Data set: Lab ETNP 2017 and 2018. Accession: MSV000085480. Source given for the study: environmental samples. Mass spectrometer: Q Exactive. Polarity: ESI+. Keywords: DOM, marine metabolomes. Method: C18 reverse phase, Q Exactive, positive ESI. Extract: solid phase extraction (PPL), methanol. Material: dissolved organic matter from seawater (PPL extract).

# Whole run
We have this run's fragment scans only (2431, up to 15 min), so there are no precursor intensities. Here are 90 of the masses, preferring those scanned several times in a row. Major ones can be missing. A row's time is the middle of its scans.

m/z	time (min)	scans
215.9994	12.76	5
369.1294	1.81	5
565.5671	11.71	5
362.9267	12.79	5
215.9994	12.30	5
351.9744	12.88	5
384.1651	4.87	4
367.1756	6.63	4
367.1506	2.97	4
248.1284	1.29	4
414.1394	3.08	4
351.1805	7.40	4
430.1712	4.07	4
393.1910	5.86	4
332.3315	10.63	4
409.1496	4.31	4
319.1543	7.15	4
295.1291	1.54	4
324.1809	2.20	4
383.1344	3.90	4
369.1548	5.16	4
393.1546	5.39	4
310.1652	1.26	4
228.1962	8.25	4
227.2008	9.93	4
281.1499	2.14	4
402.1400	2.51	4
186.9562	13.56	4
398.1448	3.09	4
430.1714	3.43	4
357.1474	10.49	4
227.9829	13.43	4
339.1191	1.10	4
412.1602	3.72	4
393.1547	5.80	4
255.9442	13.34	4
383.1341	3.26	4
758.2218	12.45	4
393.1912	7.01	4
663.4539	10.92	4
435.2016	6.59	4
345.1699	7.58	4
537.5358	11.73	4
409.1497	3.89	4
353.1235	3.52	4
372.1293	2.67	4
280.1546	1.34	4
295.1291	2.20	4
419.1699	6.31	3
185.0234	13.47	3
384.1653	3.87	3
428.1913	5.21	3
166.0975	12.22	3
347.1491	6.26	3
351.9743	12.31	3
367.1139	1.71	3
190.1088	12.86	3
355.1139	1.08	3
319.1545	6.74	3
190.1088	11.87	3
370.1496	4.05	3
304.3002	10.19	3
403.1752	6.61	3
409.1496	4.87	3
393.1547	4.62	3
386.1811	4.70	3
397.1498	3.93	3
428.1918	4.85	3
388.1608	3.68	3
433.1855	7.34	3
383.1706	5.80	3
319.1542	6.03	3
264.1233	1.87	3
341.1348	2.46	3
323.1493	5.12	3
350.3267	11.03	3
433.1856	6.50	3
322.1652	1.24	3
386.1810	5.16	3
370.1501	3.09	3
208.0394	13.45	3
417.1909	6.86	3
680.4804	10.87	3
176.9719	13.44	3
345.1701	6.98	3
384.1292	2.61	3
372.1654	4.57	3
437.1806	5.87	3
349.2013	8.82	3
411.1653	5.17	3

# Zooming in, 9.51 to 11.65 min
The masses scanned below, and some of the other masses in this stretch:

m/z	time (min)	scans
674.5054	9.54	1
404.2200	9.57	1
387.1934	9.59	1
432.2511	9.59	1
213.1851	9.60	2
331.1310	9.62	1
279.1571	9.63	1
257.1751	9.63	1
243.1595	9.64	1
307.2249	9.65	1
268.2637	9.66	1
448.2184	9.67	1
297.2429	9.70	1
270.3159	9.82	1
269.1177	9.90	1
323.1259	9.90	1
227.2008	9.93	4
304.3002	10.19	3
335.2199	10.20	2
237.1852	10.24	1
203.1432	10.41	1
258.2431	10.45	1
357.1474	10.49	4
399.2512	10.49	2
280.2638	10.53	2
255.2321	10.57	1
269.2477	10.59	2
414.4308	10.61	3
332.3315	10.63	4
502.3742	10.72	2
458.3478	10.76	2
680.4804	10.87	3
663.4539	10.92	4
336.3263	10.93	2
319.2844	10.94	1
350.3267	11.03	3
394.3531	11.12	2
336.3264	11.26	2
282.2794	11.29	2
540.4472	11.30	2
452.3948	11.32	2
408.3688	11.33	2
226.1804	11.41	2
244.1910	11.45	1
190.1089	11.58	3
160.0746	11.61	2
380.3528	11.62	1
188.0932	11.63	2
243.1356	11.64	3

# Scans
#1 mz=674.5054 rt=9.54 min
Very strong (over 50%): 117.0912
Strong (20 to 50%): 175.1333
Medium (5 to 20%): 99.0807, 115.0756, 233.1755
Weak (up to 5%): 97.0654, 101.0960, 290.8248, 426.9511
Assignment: [M+NH4]+ of C33H68O12, probably PPG (11), CC(O)COC(C)COC(C)COC(C)COC(C)COC(C)COC(C)COC(C)COC(C)COC(C)COC(C)CO. Estimated probability 0.71. Class: Organooxygen compounds.
Possible structures for C33H68O12 [M+NH4]+ (probability):
  PPG (11), CC(O)COC(C)COC(C)COC(C)COC(C)COC(C)COC(C)COC(C)COC(C)COC(C)COC(C)CO, p=0.71
  something else, p=0.29
Peaks:
  m/z 233.1755 C12H25O4+
  m/z 175.1333 C9H19O3+
  m/z 117.0912 C6H13O2+
  m/z 115.0756 C6H11O2+
  m/z 99.0807 C6H11O+

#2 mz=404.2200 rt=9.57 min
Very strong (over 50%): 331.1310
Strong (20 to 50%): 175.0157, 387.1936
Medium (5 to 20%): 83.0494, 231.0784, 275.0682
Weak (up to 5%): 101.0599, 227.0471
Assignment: Likely metal adduct ion. Estimated probability 0.57.

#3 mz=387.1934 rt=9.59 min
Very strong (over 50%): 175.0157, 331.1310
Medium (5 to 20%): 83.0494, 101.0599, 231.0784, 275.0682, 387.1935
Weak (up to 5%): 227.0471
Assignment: Tentative composition C21H27N2O5+. This scan alone may not settle the call.

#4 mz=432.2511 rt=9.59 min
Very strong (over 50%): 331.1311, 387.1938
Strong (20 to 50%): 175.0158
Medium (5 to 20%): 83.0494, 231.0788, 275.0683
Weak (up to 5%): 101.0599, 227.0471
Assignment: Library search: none. Ranked ion formulas (unconfirmed): C21H39NO6P+ 0.62. If right, neutral C21H38NO6P, [M+H]+. Assuming C21H39NO6P+: assigned ions: 387.1938 C19H32O6P+, 331.1311 C15H24O6P+, 275.0683 C11H16O6P+, 231.0788 C10H16O4P+, 175.0158 C6H8O4P+, 83.0494 C5H7O+. Neutral losses: C2H7N to 387.1938.

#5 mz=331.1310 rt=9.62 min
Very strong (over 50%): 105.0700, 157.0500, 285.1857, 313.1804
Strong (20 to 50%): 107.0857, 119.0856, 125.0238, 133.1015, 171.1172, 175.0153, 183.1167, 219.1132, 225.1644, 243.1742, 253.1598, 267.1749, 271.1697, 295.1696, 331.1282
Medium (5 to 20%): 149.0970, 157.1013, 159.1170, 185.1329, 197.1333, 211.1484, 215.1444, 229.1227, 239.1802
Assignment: Tentative composition C12H24N2NaO5S+. The call may need more than this one scan. Estimated probability 0.50.
Peaks:
  m/z 331.1282 C12H24N2NaO5S+ precursor
  m/z 229.1227 C10H22NaO2S+
  m/z 219.1132 C12H15N2O2+
  m/z 197.1333 C10H22NaS+
  m/z 159.1170 C12H15+
  m/z 157.1013 C12H13+
  m/z 157.0500 C7H9O4+
  m/z 149.0970 C10H13O+
  m/z 133.1015 C10H13+
  m/z 125.0238 C6H5O3+
  m/z 119.0856 C9H11+
  m/z 107.0857 C8H11+
  m/z 105.0700 C8H9+

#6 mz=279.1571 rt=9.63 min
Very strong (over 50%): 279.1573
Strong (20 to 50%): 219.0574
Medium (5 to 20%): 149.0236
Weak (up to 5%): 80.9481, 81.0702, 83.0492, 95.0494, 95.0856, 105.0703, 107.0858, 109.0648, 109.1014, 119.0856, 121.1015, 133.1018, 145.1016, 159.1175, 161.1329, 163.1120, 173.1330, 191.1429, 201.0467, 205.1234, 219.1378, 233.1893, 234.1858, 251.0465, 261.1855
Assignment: Tentative composition C14H24NaO4+.

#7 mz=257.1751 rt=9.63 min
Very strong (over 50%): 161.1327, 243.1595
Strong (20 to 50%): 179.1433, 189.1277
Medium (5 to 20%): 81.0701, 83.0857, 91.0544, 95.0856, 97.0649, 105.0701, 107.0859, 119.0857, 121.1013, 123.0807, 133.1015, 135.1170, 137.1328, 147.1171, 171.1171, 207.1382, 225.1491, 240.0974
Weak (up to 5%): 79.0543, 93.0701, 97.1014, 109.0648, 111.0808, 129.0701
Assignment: Tentatively the lipid FA 13:2;O2 methyl ester (C14H24O4, [M+H]+). Estimated probability 0.56.
Peaks:
  m/z 243.1595 C13H23O4+ (CH2 lost)
  m/z 225.1491 C13H21O3+ (CH4O lost)
  m/z 207.1382 C13H19O2+
  m/z 189.1277 C13H17O+
  m/z 179.1433 C12H19O+ (C2H6O3 lost)
  m/z 171.1171 C13H15+
  m/z 161.1327 C12H17+
  m/z 147.1171 C11H15+
  m/z 137.1328 C10H17+
  m/z 135.1170 C10H15+
  m/z 133.1015 C10H13+
  m/z 123.0807 C8H11O+
  m/z 121.1013 C9H13+
  m/z 119.0857 C9H11+
  m/z 109.0648 C7H9O+
  m/z 107.0859 C8H11+
  m/z 105.0701 C8H9+
  m/z 97.0649 C6H9O+
  m/z 95.0856 C7H11+
  m/z 93.0701 C7H9+
  m/z 91.0544 C7H7+
  m/z 83.0857 C6H11+
  m/z 81.0701 C6H9+

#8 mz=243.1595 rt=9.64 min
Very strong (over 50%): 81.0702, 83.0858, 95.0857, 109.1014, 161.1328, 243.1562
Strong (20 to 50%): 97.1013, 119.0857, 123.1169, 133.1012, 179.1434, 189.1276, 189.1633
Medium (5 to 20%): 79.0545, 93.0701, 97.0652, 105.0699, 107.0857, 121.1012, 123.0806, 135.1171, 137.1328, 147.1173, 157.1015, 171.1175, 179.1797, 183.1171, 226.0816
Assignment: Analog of FA 12:2;O2; mass difference +14.0157, +CH2. Likely C13H22O4, observed as [M+H]+. The scaffold is a hypothesis.
Peaks:
  m/z 189.1276 C13H17O+ (3 H2O lost)
  m/z 179.1434 C12H19O+ (CH2O2 + H2O lost)
  m/z 171.1175 C13H15+
  m/z 161.1328 C12H17+
  m/z 157.1015 C12H13+
  m/z 147.1173 C11H15+
  m/z 137.1328 C10H17+
  m/z 135.1171 C10H15+
  m/z 133.1012 C10H13+
  m/z 123.1169 C9H15+
  m/z 123.0806 C8H11O+
  m/z 121.1012 C9H13+
  m/z 119.0857 C9H11+
  m/z 109.1014 C8H13+
  m/z 107.0857 C8H11+
  m/z 105.0699 C8H9+
  m/z 97.1013 C7H13+
  m/z 97.0652 C6H9O+
  m/z 95.0857 C7H11+
  m/z 93.0701 C7H9+
  m/z 83.0858 C6H11+
  m/z 81.0702 C6H9+
  m/z 79.0545 C6H7+

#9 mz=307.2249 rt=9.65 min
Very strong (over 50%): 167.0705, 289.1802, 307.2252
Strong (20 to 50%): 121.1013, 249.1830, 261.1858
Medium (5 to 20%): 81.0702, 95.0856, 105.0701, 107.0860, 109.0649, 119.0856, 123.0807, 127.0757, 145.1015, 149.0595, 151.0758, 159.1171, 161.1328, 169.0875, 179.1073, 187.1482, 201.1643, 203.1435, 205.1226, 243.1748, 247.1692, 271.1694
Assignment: Tentative composition C17H32NaO3+. This scan alone may not settle the call.

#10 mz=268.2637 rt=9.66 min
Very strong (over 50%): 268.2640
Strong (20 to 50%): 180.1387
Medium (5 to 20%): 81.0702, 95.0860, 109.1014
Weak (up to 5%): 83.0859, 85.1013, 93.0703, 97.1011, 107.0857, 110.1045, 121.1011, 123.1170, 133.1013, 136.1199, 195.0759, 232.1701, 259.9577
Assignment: Composition C17H34NO+; not identified further. Estimated probability 0.99.
Peaks:
  m/z 268.2640 C17H34NO+ precursor
  m/z 133.1013 C10H13+
  m/z 123.1170 C9H15+
  m/z 121.1011 C9H13+
  m/z 109.1014 C8H13+
  m/z 107.0857 C8H11+
  m/z 97.1011 C7H13+
  m/z 95.0860 C7H11+
  m/z 93.0703 C7H9+
  m/z 85.1013 C6H13+
  m/z 83.0859 C6H11+
  m/z 81.0702 C6H9+

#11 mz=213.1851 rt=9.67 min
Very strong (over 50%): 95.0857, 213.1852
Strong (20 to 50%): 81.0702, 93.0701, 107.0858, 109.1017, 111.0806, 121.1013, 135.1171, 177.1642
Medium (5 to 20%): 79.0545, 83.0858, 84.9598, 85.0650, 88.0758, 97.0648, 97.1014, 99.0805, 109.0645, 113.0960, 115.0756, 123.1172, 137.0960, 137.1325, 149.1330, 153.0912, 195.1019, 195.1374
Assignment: Likely formula C13H24O2 ([M+H]+, ion C13H25O2+). Estimated probability 0.90.
Peaks:
  m/z 213.1852 C13H25O2+ precursor
  m/z 177.1642 C13H21+ (2 H2O lost)
  m/z 149.1330 C11H17+
  m/z 137.1325 C10H17+ (C3H8O2 lost)
  m/z 135.1171 C10H15+
  m/z 123.1172 C9H15+ (C4H10O2 lost)
  m/z 115.0756 C6H11O2+ (C7H14 lost)
  m/z 113.0960 C7H13O+
  m/z 111.0806 C7H11O+
  m/z 109.1017 C8H13+
  m/z 109.0645 C7H9O+
  m/z 107.0858 C8H11+
  m/z 99.0805 C6H11O+
  m/z 97.1014 C7H13+
  m/z 97.0648 C6H9O+
  m/z 95.0857 C7H11+
  m/z 93.0701 C7H9+
  m/z 85.0650 C5H9O+
  m/z 83.0858 C6H11+
  m/z 81.0702 C6H9+
  m/z 79.0545 C6H7+

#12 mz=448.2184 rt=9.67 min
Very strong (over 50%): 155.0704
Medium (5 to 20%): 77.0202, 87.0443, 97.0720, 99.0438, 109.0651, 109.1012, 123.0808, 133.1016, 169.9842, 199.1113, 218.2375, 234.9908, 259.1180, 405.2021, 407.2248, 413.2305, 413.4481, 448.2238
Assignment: Tentatively CC1CC(=O)OC(C)CC(=O)OC(C)CC(=O)OC(C)CC(=O)OC(C)CC(=O)O1 (C20H30O10, [M+NH4]+). This scan alone may not settle the call. Estimated probability 0.60.
Possible structures for C20H30O10 [M+NH4]+ (probability):
  CC1CC(=O)OC(C)CC(=O)OC(C)CC(=O)OC(C)CC(=O)OC(C)CC(=O)O1, p=0.60
  CCC1OC(=O)C(CC)OC(=O)C(CC)OC(=O)C(CC)OC(=O)C(CC)OC1=O, p=0.03
  something else, p=0.37
Peaks:
  m/z 259.1180 C12H19O6+
  m/z 199.1113 C14H15O+
  m/z 155.0704 C8H11O3+
  m/z 133.1016 C10H13+
  m/z 123.0808 C8H11O+
  m/z 109.1012 C8H13+
  m/z 109.0651 C7H9O+
  m/z 99.0438 C5H7O2+
  m/z 87.0443 C4H7O2+

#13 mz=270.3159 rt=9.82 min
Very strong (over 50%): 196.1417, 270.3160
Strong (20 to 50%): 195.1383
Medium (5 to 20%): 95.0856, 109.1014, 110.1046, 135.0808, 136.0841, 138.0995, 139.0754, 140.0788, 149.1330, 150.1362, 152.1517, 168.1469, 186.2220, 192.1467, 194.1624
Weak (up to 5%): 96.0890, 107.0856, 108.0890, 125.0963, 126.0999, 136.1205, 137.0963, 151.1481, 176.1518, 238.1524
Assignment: Composition C18H40N+; not identified further. This scan alone may not settle the call. Some main peaks are unassigned, so the spectrum may be mixed.

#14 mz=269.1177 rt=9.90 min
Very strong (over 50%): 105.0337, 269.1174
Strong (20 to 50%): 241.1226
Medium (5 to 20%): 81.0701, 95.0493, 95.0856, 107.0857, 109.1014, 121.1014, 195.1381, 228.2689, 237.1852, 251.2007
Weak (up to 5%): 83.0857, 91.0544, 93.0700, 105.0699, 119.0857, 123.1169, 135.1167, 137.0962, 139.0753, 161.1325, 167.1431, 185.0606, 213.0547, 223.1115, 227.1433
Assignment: Composition C17H17O3+; not identified further. Estimated probability 0.92.
Peaks:
  m/z 269.1174 C17H17O3+ precursor
  m/z 241.1226 C16H17O2+ (CO lost)
  m/z 213.0547 C13H9O3+ (C4H8 lost)
  m/z 185.0606 C12H9O2+ (C5H8O lost)
  m/z 121.1014 C9H13+
  m/z 107.0857 C8H11+
  m/z 105.0337 C7H5O+
  m/z 95.0856 C7H11+
  m/z 95.0493 C6H7O+
  m/z 81.0701 C6H9+

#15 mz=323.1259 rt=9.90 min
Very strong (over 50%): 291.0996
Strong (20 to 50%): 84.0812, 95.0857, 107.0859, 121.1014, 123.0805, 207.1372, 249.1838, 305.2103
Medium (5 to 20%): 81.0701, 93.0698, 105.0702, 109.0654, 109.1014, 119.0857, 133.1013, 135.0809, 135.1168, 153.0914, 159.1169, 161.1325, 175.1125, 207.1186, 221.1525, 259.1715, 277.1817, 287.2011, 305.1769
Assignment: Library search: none. No confident formula. Neutral losses: CH4O to 291.0996. Fragments with one fitting formula: 161.1325 C12H17+, 159.1169 C12H15+, 153.0914 C9H13O2+, 135.1168 C10H15+, 135.0809 C9H11O+, 133.1013 C10H13+, 123.0805 C8H11O+, 121.1014 C9H13+, 119.0857 C9H11+, 109.1014 C8H13+, 109.0654 C7H9O+, 107.0859 C8H11+, 105.0702 C8H9+, 95.0857 C7H11+, 93.0698 C7H9+, 84.0812 C5H10N+, 81.0701 C6H9+.

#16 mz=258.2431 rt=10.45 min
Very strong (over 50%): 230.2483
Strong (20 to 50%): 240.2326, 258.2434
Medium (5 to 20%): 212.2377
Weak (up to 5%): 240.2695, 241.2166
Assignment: Likely formula C15H31NO2 ([M+H]+, ion C15H32NO2+). Estimated probability 0.94.
Peaks:
  m/z 258.2434 C15H32NO2+ precursor
  m/z 240.2326 C15H30NO+ (H2O lost)
  m/z 230.2483 C14H32NO+ (CO lost)
  m/z 212.2377 C14H30N+ (CH2O2 lost)

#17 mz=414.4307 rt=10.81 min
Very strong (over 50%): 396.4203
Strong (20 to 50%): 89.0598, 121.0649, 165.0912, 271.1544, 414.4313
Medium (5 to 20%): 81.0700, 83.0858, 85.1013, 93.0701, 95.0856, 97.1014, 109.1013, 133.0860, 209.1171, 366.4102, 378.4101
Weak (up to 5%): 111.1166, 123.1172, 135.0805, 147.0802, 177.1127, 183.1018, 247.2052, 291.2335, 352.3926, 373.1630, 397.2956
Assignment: Likely formula C26H55NO2 ([M+H]+, ion C26H56NO2+). Estimated probability 0.97.
Peaks:
  m/z 414.4313 C26H56NO2+ precursor
  m/z 396.4203 C26H54NO+ (H2O lost)
  m/z 378.4101 C26H52N+ (2 H2O lost)
  m/z 366.4102 C25H52N+ (CH4O2 lost)
  m/z 109.1013 C8H13+
  m/z 97.1014 C7H13+
  m/z 95.0856 C7H11+
  m/z 93.0701 C7H9+
  m/z 85.1013 C6H13+
  m/z 83.0858 C6H11+
  m/z 81.0700 C6H9+

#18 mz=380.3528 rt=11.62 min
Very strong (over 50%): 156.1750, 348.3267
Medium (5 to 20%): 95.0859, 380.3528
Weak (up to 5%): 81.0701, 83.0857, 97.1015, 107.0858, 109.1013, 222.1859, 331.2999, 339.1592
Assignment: Composition C24H46NO2+; not identified further. Estimated probability 0.97.
Peaks:
  m/z 380.3528 C24H46NO2+ precursor
  m/z 348.3267 C23H42NO+ (CH4O lost)
  m/z 331.2999 C23H39O+
  m/z 156.1750 C10H22N+
  m/z 95.0859 C7H11+
  m/z 83.0857 C6H11+
  m/z 81.0701 C6H9+

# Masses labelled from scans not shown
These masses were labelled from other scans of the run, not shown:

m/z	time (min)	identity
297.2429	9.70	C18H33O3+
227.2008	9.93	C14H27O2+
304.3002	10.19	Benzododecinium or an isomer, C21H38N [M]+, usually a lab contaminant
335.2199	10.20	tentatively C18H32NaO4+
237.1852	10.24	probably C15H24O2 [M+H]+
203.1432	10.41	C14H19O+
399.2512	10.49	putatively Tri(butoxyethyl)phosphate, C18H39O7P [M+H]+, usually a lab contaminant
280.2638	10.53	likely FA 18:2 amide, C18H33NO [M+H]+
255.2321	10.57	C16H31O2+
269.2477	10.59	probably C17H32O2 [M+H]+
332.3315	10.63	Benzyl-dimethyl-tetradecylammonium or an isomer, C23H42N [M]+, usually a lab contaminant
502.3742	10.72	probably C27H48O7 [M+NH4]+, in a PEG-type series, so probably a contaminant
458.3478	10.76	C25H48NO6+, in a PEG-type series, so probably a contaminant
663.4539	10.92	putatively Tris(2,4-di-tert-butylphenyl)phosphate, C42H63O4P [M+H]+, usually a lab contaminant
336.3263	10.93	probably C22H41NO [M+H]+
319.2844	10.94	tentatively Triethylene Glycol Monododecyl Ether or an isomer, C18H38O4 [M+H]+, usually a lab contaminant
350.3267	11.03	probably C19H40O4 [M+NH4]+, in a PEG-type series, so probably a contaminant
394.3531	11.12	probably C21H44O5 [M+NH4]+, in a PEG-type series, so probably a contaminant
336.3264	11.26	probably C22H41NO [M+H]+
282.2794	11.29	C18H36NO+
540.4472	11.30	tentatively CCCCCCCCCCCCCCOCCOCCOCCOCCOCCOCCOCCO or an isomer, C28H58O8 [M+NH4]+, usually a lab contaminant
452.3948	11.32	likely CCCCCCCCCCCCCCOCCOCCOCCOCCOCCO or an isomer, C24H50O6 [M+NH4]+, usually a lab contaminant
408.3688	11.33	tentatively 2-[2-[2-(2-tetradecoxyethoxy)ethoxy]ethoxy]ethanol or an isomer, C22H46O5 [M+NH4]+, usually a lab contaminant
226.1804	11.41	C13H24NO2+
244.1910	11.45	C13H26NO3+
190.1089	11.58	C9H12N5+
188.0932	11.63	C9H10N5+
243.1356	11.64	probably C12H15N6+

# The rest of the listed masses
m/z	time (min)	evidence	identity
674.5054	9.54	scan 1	likely PPG (11), C33H68O12 [M+NH4]+, usually a lab contaminant
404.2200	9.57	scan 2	probably a metal adduct ion
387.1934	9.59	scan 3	tentatively C21H27N2O5+
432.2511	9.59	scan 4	unknown
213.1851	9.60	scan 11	probably C13H24O2 [M+H]+
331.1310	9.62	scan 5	tentatively C12H24N2NaO5S+
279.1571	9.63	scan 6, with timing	probably [M+Na]+ of the molecule that gives 257.1751 (tentatively FA 13:2;O2 methyl ester)
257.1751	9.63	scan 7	tentatively FA 13:2;O2 methyl ester, C14H24O4 [M+H]+
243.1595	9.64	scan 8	probably C13H22O4 [M+H]+
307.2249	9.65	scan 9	tentatively C17H32NaO3+
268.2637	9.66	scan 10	C17H34NO+
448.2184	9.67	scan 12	tentatively CC1CC(=O)OC(C)CC(=O)OC(C)CC(=O)OC(C)CC(=O)OC(C)CC(=O)O1, C20H30O10 [M+NH4]+, usually a lab contaminant
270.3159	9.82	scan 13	probably C18H40N+ (the spectrum may be mixed)
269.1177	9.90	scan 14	C17H17O3+
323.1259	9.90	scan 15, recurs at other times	unknown (perhaps background, or a peak's tail)
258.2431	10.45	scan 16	probably C15H31NO2 [M+H]+
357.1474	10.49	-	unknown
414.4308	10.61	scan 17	probably C26H55NO2 [M+H]+
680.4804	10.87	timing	probably [M+NH4]+ of the molecule that gives 663.4539 (putatively Tris(2,4-di-tert-butylphenyl)phosphate), usually a lab contaminant
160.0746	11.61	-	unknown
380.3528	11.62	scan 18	C24H46NO2+

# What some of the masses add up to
- At 9.63 min, 2 masses probably come from one molecule, tentatively FA 13:2;O2 methyl ester (C14H24O4): 257.1751 [M+H]+ and 279.1571 [M+Na]+.
- At 10.92 min, 2 masses probably come from one molecule, putatively Tris(2,4-di-tert-butylphenyl)phosphate (C42H63O4P), usually a lab contaminant: 663.4539 [M+H]+ and 680.4804 [M+NH4]+.